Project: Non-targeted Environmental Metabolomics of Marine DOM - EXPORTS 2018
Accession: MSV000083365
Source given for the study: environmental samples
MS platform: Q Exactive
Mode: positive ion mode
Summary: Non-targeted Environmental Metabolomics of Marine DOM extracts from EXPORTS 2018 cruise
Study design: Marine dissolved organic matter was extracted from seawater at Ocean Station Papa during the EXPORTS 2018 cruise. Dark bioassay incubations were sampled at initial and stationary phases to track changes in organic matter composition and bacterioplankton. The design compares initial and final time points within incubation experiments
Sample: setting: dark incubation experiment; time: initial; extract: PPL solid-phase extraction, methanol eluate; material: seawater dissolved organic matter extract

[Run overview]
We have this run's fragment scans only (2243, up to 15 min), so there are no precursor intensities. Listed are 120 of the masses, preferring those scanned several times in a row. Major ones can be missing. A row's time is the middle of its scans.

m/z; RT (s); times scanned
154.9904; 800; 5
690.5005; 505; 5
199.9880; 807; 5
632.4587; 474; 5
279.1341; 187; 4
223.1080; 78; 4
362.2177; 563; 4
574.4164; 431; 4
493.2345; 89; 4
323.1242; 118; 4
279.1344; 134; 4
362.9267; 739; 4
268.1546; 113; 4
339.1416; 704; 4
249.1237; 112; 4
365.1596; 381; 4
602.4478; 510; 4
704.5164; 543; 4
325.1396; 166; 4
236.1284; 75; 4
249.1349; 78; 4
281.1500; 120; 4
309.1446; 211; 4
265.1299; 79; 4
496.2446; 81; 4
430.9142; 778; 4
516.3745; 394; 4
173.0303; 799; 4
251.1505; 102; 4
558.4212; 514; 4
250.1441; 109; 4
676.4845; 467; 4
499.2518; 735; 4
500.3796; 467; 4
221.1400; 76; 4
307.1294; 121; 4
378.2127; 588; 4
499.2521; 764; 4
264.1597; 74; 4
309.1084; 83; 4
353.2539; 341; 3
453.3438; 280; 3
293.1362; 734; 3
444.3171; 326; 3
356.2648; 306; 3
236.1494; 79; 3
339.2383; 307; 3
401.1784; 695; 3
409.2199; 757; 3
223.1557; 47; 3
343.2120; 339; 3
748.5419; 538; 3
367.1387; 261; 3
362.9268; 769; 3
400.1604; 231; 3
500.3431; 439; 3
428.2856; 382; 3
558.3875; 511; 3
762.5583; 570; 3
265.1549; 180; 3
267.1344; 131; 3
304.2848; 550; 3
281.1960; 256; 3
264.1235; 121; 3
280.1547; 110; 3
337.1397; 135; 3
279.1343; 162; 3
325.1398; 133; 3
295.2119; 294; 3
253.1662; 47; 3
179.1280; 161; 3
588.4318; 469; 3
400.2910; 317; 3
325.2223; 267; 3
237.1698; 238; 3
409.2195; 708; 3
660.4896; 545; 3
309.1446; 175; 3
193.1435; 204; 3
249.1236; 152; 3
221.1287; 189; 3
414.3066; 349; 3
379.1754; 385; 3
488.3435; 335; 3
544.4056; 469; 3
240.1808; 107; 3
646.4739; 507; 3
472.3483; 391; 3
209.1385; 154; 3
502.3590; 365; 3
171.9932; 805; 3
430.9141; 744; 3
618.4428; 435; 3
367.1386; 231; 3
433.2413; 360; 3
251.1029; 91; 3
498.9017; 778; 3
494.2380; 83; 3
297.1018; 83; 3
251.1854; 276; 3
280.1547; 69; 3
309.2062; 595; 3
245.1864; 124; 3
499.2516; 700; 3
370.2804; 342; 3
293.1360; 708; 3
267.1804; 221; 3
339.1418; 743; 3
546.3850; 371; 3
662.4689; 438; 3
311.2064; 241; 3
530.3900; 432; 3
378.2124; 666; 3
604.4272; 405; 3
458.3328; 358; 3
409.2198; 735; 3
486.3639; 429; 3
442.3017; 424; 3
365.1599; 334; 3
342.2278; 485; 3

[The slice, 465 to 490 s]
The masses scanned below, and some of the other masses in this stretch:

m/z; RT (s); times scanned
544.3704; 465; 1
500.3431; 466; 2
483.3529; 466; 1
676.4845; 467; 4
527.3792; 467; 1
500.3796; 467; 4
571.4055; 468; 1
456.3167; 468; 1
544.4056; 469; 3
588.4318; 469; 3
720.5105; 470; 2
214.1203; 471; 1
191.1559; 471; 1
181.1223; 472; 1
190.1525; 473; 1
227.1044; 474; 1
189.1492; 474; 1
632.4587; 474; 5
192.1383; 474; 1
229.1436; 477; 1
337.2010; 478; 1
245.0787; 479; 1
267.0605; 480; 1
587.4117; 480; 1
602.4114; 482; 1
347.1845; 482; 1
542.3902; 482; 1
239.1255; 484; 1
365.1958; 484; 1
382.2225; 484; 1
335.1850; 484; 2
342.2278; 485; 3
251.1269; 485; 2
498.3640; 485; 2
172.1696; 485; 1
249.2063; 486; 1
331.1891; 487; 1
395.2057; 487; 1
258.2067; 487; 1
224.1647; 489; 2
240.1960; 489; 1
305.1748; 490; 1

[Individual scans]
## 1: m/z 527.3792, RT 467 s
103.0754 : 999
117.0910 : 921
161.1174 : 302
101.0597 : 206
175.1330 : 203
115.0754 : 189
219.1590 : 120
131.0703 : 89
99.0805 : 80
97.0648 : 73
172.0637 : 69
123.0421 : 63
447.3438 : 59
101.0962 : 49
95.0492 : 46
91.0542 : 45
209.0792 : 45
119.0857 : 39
Assigned ions: 117.0910 C6H13O2+, 103.0754 C5H11O2+. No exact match. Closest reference: PPG (8), CC(O)COC(C)COC(C)COC(C)COC(C)COC(C)COC(C)COC(C)CO ([M+H]+ 483.3528), shifted by +44.0262 (+C2H4O). Likely C26H54O10, observed as [M+H]+. Treat the relationship as a lead only.

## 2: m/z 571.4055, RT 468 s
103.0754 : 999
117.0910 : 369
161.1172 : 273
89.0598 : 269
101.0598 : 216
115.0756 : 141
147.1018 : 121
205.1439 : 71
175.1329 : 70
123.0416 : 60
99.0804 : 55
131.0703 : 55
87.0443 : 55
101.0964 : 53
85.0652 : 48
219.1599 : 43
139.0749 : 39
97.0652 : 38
Fragment formulas: 161.1172 C8H17O3+, 117.0910 C6H13O2+, 115.0756 C6H11O2+, 103.0754 C5H11O2+, 101.0598 C5H9O2+, 89.0598 C4H9O2+. Ion C28H59O11+, likely [M+H]+ of C28H58O11; structure open. (p = 0.91).
Structure candidates for C28H58O11 [M+H]+, most likely first:
  COCC(O)COC(C)COC(C)COC(C)COC(C)COC(C)COC(C)COC(C)COC(C)CO: 9%
  CC(CO)OCC(C)OCC(C)OCC(C)OCC(C)OCC(C)OCC(C)OCC(C)OCCOCCO (in silico): 4%
  something else: 87%

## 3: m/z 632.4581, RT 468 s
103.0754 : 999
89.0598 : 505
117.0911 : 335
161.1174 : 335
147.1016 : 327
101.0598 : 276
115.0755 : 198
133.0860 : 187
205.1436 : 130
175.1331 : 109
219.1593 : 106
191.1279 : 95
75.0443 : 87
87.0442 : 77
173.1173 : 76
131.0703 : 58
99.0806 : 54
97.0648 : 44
Assigned ions: 103.0754 C5H11O2+, 89.0598 C4H9O2+. Ion C30H66NO12+, likely [M+NH4]+ of C30H62O12; structure open. (p = 0.99) Likely class: Organooxygen compounds.

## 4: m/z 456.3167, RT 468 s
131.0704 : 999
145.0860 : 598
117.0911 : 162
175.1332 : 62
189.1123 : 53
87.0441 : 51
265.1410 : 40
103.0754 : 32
Assigned ions: 189.1123 C9H17O4+, 175.1332 C9H19O3+, 145.0860 C7H13O3+, 131.0704 C6H11O3+, 117.0911 C6H13O2+, 87.0441 C4H7O2+. Ion C21H46NO9+, likely [M+NH4]+ of C21H42O9; structure open. (p = 0.98)

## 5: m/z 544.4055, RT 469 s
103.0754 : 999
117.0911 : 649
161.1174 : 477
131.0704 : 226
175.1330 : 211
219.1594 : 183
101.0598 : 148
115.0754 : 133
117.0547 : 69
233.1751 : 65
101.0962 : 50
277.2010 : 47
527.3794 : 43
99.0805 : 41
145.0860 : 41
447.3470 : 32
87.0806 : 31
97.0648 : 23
Comes out with scan 1, and the two masses fit one molecule, C26H54O10, as [M+H]+ there and [M+NH4]+ here. The ion is then C26H58NO10+.

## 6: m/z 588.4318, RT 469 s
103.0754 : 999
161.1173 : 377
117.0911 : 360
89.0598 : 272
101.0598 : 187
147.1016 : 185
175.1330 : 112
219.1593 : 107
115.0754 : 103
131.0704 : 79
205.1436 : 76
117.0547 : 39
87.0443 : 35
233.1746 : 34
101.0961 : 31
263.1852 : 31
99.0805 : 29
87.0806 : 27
Appears at about the same time as scan 2, and the two masses fit one molecule, C28H58O11, as [M+H]+ there and [M+NH4]+ here. That would make the ion C28H62NO11+.

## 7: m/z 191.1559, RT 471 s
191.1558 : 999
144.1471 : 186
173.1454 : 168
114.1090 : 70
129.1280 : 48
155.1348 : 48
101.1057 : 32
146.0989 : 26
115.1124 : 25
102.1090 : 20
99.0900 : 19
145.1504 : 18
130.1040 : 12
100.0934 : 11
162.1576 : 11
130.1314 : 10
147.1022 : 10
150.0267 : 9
Losses from the precursor: H2O to 173.1454, 2 H2O to 155.1348, C2H7N to 146.0989.

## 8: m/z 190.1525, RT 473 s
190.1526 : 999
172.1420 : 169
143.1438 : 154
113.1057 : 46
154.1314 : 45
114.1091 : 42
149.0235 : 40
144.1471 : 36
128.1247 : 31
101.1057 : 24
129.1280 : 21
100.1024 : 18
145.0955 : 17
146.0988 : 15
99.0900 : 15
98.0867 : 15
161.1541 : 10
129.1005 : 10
Tentative composition C10H21O3+. The selected precursor is its M+1 isotope peak.

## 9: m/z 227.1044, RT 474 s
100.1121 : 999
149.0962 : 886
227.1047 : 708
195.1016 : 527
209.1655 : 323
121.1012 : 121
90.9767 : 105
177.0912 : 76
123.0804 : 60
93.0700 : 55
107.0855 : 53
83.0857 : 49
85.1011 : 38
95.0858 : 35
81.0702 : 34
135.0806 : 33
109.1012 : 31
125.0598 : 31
The ion is C13H16NaO2+. Another ion of the same compound would help confirm this.

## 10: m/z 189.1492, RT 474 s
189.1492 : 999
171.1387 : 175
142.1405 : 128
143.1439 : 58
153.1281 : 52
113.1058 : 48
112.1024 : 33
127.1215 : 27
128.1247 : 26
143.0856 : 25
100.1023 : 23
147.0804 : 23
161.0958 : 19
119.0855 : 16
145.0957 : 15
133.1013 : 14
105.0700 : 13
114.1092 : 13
Assigned product ions: 171.1387 C10H19O2+, 153.1281 C10H17O+. Ion C10H21O3+, likely [M+H]+ of C10H20O3; structure open.

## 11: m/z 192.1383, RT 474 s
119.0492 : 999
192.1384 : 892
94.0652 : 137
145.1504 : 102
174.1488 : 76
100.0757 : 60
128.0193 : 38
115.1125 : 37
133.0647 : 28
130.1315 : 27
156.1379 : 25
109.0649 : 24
Fragment formulas: 119.0492 C8H7O+, 94.0652 C6H8N+. [M+H]+ of C12H17NO, probably DEET, CCN(CC)C(=O)c1cccc(C)c1. (p = 0.90).
Structure candidates for C12H17NO [M+H]+, most likely first:
  DEET, CCN(CC)C(=O)c1cccc(C)c1: 90%
  something else: 10%

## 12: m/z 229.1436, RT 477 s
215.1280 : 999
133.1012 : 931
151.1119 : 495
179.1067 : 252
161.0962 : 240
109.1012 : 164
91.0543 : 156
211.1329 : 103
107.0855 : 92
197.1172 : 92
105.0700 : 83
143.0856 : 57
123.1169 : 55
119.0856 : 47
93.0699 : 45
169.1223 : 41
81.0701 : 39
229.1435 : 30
Assigned product ions: 215.1280 C11H19O4+, 179.1067 C11H15O2+, 161.0962 C11H13O+, 151.1119 C10H15O+, 133.1012 C10H13+, 109.1012 C8H13+. Ion C12H21O4+, likely [M+H]+ of C12H20O4; structure open. (p = 0.99)

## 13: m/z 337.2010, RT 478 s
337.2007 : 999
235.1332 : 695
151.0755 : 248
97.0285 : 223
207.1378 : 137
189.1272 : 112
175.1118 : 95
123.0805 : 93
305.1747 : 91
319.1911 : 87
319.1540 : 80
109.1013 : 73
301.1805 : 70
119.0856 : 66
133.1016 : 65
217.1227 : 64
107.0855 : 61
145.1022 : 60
Peaks explained: 235.1332 C14H19O3+, 151.0755 C9H11O2+. The ion is C19H29O5+. (p = 1.00)

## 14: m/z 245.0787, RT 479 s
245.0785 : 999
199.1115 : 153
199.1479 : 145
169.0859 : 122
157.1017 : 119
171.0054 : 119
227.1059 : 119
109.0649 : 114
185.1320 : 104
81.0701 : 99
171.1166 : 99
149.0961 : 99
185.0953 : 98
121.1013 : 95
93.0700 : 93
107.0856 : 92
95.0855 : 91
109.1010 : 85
Tentative composition C12H14NaO4+. Another ion of the same compound would help confirm this. (p = 0.55)

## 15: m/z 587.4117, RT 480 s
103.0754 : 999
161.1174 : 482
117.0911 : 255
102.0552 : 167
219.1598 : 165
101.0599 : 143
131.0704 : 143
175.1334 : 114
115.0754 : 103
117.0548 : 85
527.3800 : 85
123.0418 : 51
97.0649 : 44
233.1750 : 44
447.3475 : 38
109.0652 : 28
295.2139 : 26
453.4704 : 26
Ranked ion formulas (unconfirmed): C27H59N2O11+ 0.77. Assuming C27H59N2O11+: peaks explained: 161.1174 C8H17O3+, 117.0911 C6H13O2+, 103.0754 C5H11O2+.

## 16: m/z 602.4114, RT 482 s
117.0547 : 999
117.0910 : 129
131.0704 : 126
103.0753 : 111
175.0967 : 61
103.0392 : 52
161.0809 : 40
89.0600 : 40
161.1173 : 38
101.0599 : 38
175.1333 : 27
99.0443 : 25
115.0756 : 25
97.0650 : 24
Fragment formulas: 131.0704 C6H11O3+, 117.0910 C6H13O2+, 117.0547 C5H9O3+, 103.0753 C5H11O2+. Ion C28H60NO12+, likely [M+NH4]+ of C28H56O12; structure open. (p = 0.94)

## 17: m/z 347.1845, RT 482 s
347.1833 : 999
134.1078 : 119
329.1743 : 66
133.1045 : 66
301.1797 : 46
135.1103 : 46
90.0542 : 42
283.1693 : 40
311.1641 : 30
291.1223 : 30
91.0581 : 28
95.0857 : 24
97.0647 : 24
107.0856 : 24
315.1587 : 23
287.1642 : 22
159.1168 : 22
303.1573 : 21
Losses from the precursor: H2O to 329.1743, 2 H2O to 311.1641, CH2O2 to 301.1797, CH2O2 + H2O to 283.1693. Low-mass fragments fit 159.1168 C12H15+, 107.0856 C8H11+, 97.0647 C6H9O+, 95.0857 C7H11+.

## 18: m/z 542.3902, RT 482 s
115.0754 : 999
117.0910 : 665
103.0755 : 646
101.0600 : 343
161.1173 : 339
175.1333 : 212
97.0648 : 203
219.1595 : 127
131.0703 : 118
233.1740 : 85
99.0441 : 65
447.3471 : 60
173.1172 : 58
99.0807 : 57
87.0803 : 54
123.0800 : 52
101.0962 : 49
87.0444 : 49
Assigned ions: 117.0910 C6H13O2+, 115.0754 C6H11O2+, 103.0755 C5H11O2+, 101.0600 C5H9O2+. Tentative composition C26H56NO10+. (p = 0.53)

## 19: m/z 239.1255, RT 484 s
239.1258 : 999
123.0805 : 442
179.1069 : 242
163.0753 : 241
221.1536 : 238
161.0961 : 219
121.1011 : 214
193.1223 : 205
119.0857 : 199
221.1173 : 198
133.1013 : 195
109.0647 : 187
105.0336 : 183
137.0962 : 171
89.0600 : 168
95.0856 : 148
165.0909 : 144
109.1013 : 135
Tentative composition C11H20NaO4+. This spectrum alone may not be enough to confirm it. (p = 0.72)

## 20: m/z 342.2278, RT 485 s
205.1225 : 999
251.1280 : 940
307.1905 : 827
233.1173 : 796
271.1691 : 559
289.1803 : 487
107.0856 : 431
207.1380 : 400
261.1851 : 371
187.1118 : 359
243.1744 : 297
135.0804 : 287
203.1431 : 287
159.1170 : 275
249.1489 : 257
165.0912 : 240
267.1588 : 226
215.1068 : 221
Fragments: 307.1905 C18H27O4+, 289.1803 C18H25O3+, 271.1691 C18H23O2+, 261.1851 C17H25O2+, 207.1380 C13H19O2+, 107.0856 C8H11+. Ion C18H32NO5+, likely [M+NH4]+ of C18H28O5; structure open. (p = 0.97)

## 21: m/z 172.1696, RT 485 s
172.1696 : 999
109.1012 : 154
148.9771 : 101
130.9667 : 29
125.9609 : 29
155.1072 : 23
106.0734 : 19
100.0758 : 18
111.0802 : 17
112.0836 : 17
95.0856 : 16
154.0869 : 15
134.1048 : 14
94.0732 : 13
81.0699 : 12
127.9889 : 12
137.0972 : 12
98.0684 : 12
Assigned product ions: 109.1012 C8H13+, 100.0758 C5H10NO+, 95.0856 C7H11+, 81.0699 C6H9+. Ion C10H22NO+, likely [M+H]+ of C10H21NO; structure open.

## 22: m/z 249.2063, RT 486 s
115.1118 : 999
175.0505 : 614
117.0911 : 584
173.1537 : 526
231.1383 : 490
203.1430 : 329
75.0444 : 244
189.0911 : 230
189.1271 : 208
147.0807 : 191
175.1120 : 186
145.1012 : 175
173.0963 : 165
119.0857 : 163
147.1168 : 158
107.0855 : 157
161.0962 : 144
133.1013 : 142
Ion C13H29O4+, likely [M+H]+ of C13H28O4; structure open.

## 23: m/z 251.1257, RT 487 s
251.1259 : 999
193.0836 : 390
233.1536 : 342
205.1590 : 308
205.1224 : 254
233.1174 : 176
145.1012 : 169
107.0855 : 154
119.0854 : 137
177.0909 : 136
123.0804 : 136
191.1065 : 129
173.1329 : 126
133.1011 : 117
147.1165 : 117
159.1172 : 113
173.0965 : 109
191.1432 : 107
Fragment formulas: 193.0836 C9H14NaO3+, 145.1012 C11H13+. Tentative composition C12H20NaO4+. (p = 0.66)

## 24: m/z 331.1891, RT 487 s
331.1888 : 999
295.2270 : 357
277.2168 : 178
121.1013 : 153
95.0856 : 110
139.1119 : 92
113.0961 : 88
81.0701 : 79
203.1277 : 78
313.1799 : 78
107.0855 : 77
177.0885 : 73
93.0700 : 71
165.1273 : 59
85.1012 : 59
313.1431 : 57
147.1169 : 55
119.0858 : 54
Assigned product ions: 203.1277 C10H19O4+, 139.1119 C9H15O+, 121.1013 C9H13+, 113.0961 C7H13O+, 95.0856 C7H11+, 81.0701 C6H9+. The ion is C20H27O4+. (p = 0.99)

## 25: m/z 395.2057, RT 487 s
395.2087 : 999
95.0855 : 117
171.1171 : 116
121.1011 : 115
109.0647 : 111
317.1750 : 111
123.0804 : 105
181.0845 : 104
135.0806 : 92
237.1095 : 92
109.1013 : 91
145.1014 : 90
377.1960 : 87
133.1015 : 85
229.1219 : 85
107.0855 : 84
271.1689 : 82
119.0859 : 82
The ion is C21H31O7+. A better scan would help confirm this. (p = 0.94)

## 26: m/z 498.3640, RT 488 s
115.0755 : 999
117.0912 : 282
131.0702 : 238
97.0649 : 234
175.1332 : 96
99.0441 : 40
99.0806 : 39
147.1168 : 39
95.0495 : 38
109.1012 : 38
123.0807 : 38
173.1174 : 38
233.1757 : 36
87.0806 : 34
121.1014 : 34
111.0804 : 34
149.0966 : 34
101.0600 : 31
Fragment formulas: 131.0702 C6H11O3+, 117.0912 C6H13O2+, 115.0755 C6H11O2+, 97.0649 C6H9O+. Ion C24H52NO9+, likely [M+NH4]+ of C24H48O9; structure open. (p = 0.89)

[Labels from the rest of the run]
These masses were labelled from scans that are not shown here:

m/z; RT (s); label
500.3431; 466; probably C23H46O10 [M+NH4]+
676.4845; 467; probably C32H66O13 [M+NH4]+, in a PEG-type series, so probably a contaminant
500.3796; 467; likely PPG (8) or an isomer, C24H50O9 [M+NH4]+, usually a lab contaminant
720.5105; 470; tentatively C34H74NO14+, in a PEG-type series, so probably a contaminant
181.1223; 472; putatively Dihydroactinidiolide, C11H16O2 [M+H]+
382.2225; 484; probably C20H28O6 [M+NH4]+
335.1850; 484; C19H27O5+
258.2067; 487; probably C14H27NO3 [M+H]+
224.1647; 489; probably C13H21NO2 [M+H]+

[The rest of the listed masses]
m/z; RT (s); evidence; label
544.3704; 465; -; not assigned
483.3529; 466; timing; probably [M+H]+ of the molecule that gives 500.3796 (likely PPG (8) or an isomer), usually a lab contaminant
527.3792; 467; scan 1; probably C26H54O10 [M+H]+
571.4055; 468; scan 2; probably C28H58O11 [M+H]+
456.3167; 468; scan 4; probably C21H42O9 [M+NH4]+
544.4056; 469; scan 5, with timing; probably [M+NH4]+ of the molecule that gives 527.3792 (C26H54O10)
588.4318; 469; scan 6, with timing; probably [M+NH4]+ of the molecule that gives 571.4055 (C28H58O11)
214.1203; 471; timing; probably [M+Na]+ of the molecule that gives 192.1383 (likely DEET)
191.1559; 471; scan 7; not assigned
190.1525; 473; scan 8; perhaps an isotope peak of C10H21O3+
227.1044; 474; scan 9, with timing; probably C13H16NaO2+, though it may just be [M+K]+ of the molecule that gives 189.1492 (C10H20O3)
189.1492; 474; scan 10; probably C10H20O3 [M+H]+
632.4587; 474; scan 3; probably C30H62O12 [M+NH4]+, in a PEG-type series, so probably a contaminant
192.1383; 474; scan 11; likely DEET, C12H17NO [M+H]+
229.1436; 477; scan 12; probably C12H20O4 [M+H]+
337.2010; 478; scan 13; C19H29O5+
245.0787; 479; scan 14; tentatively C12H14NaO4+
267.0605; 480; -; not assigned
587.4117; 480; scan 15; not assigned
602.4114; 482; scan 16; probably C28H56O12 [M+NH4]+
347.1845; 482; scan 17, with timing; probably [M+Na]+ of the molecule that gives 342.2278 (C18H28O5)
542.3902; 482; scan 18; tentatively C26H56NO10+
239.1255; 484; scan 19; tentatively C11H20NaO4+
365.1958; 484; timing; probably [M+H]+ of the molecule that gives 382.2225 (C20H28O6)
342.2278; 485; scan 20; probably C18H28O5 [M+NH4]+
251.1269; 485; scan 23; tentatively C12H20NaO4+
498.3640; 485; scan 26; probably C24H48O9 [M+NH4]+
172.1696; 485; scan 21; probably C10H21NO [M+H]+
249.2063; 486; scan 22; probably C13H28O4 [M+H]+
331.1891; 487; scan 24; C20H27O4+
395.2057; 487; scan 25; probably C21H31O7+
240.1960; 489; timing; probably [M+H-H2O]+ of the molecule that gives 258.2067 (C14H27NO3)
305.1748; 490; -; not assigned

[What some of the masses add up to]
- At 467 s, 2 masses probably come from one molecule, C26H54O10: 527.3792 [M+H]+ and 544.4056 [M+NH4]+.
- At 467 s, 2 masses probably come from one molecule, likely PPG (8) or an isomer (C24H50O9), usually a lab contaminant: 500.3796 [M+NH4]+ and 483.3529 [M+H]+.
- At 468 s, 2 masses probably come from one molecule, C28H58O11: 571.4055 [M+H]+ and 588.4318 [M+NH4]+.
- At 474 s, 2 masses probably come from one molecule, likely DEET (C12H17NO): 192.1383 [M+H]+ and 214.1203 [M+Na]+.
- At 484 s, 2 masses probably come from one molecule, C20H28O6: 382.2225 [M+NH4]+ and 365.1958 [M+H]+.
- At 485 s, 2 masses probably come from one molecule, C18H28O5: 342.2278 [M+NH4]+ and 347.1845 [M+Na]+.
- At 487 s, 2 masses probably come from one molecule, C14H27NO3: 258.2067 [M+H]+ and 240.1960 [M+H-H2O]+.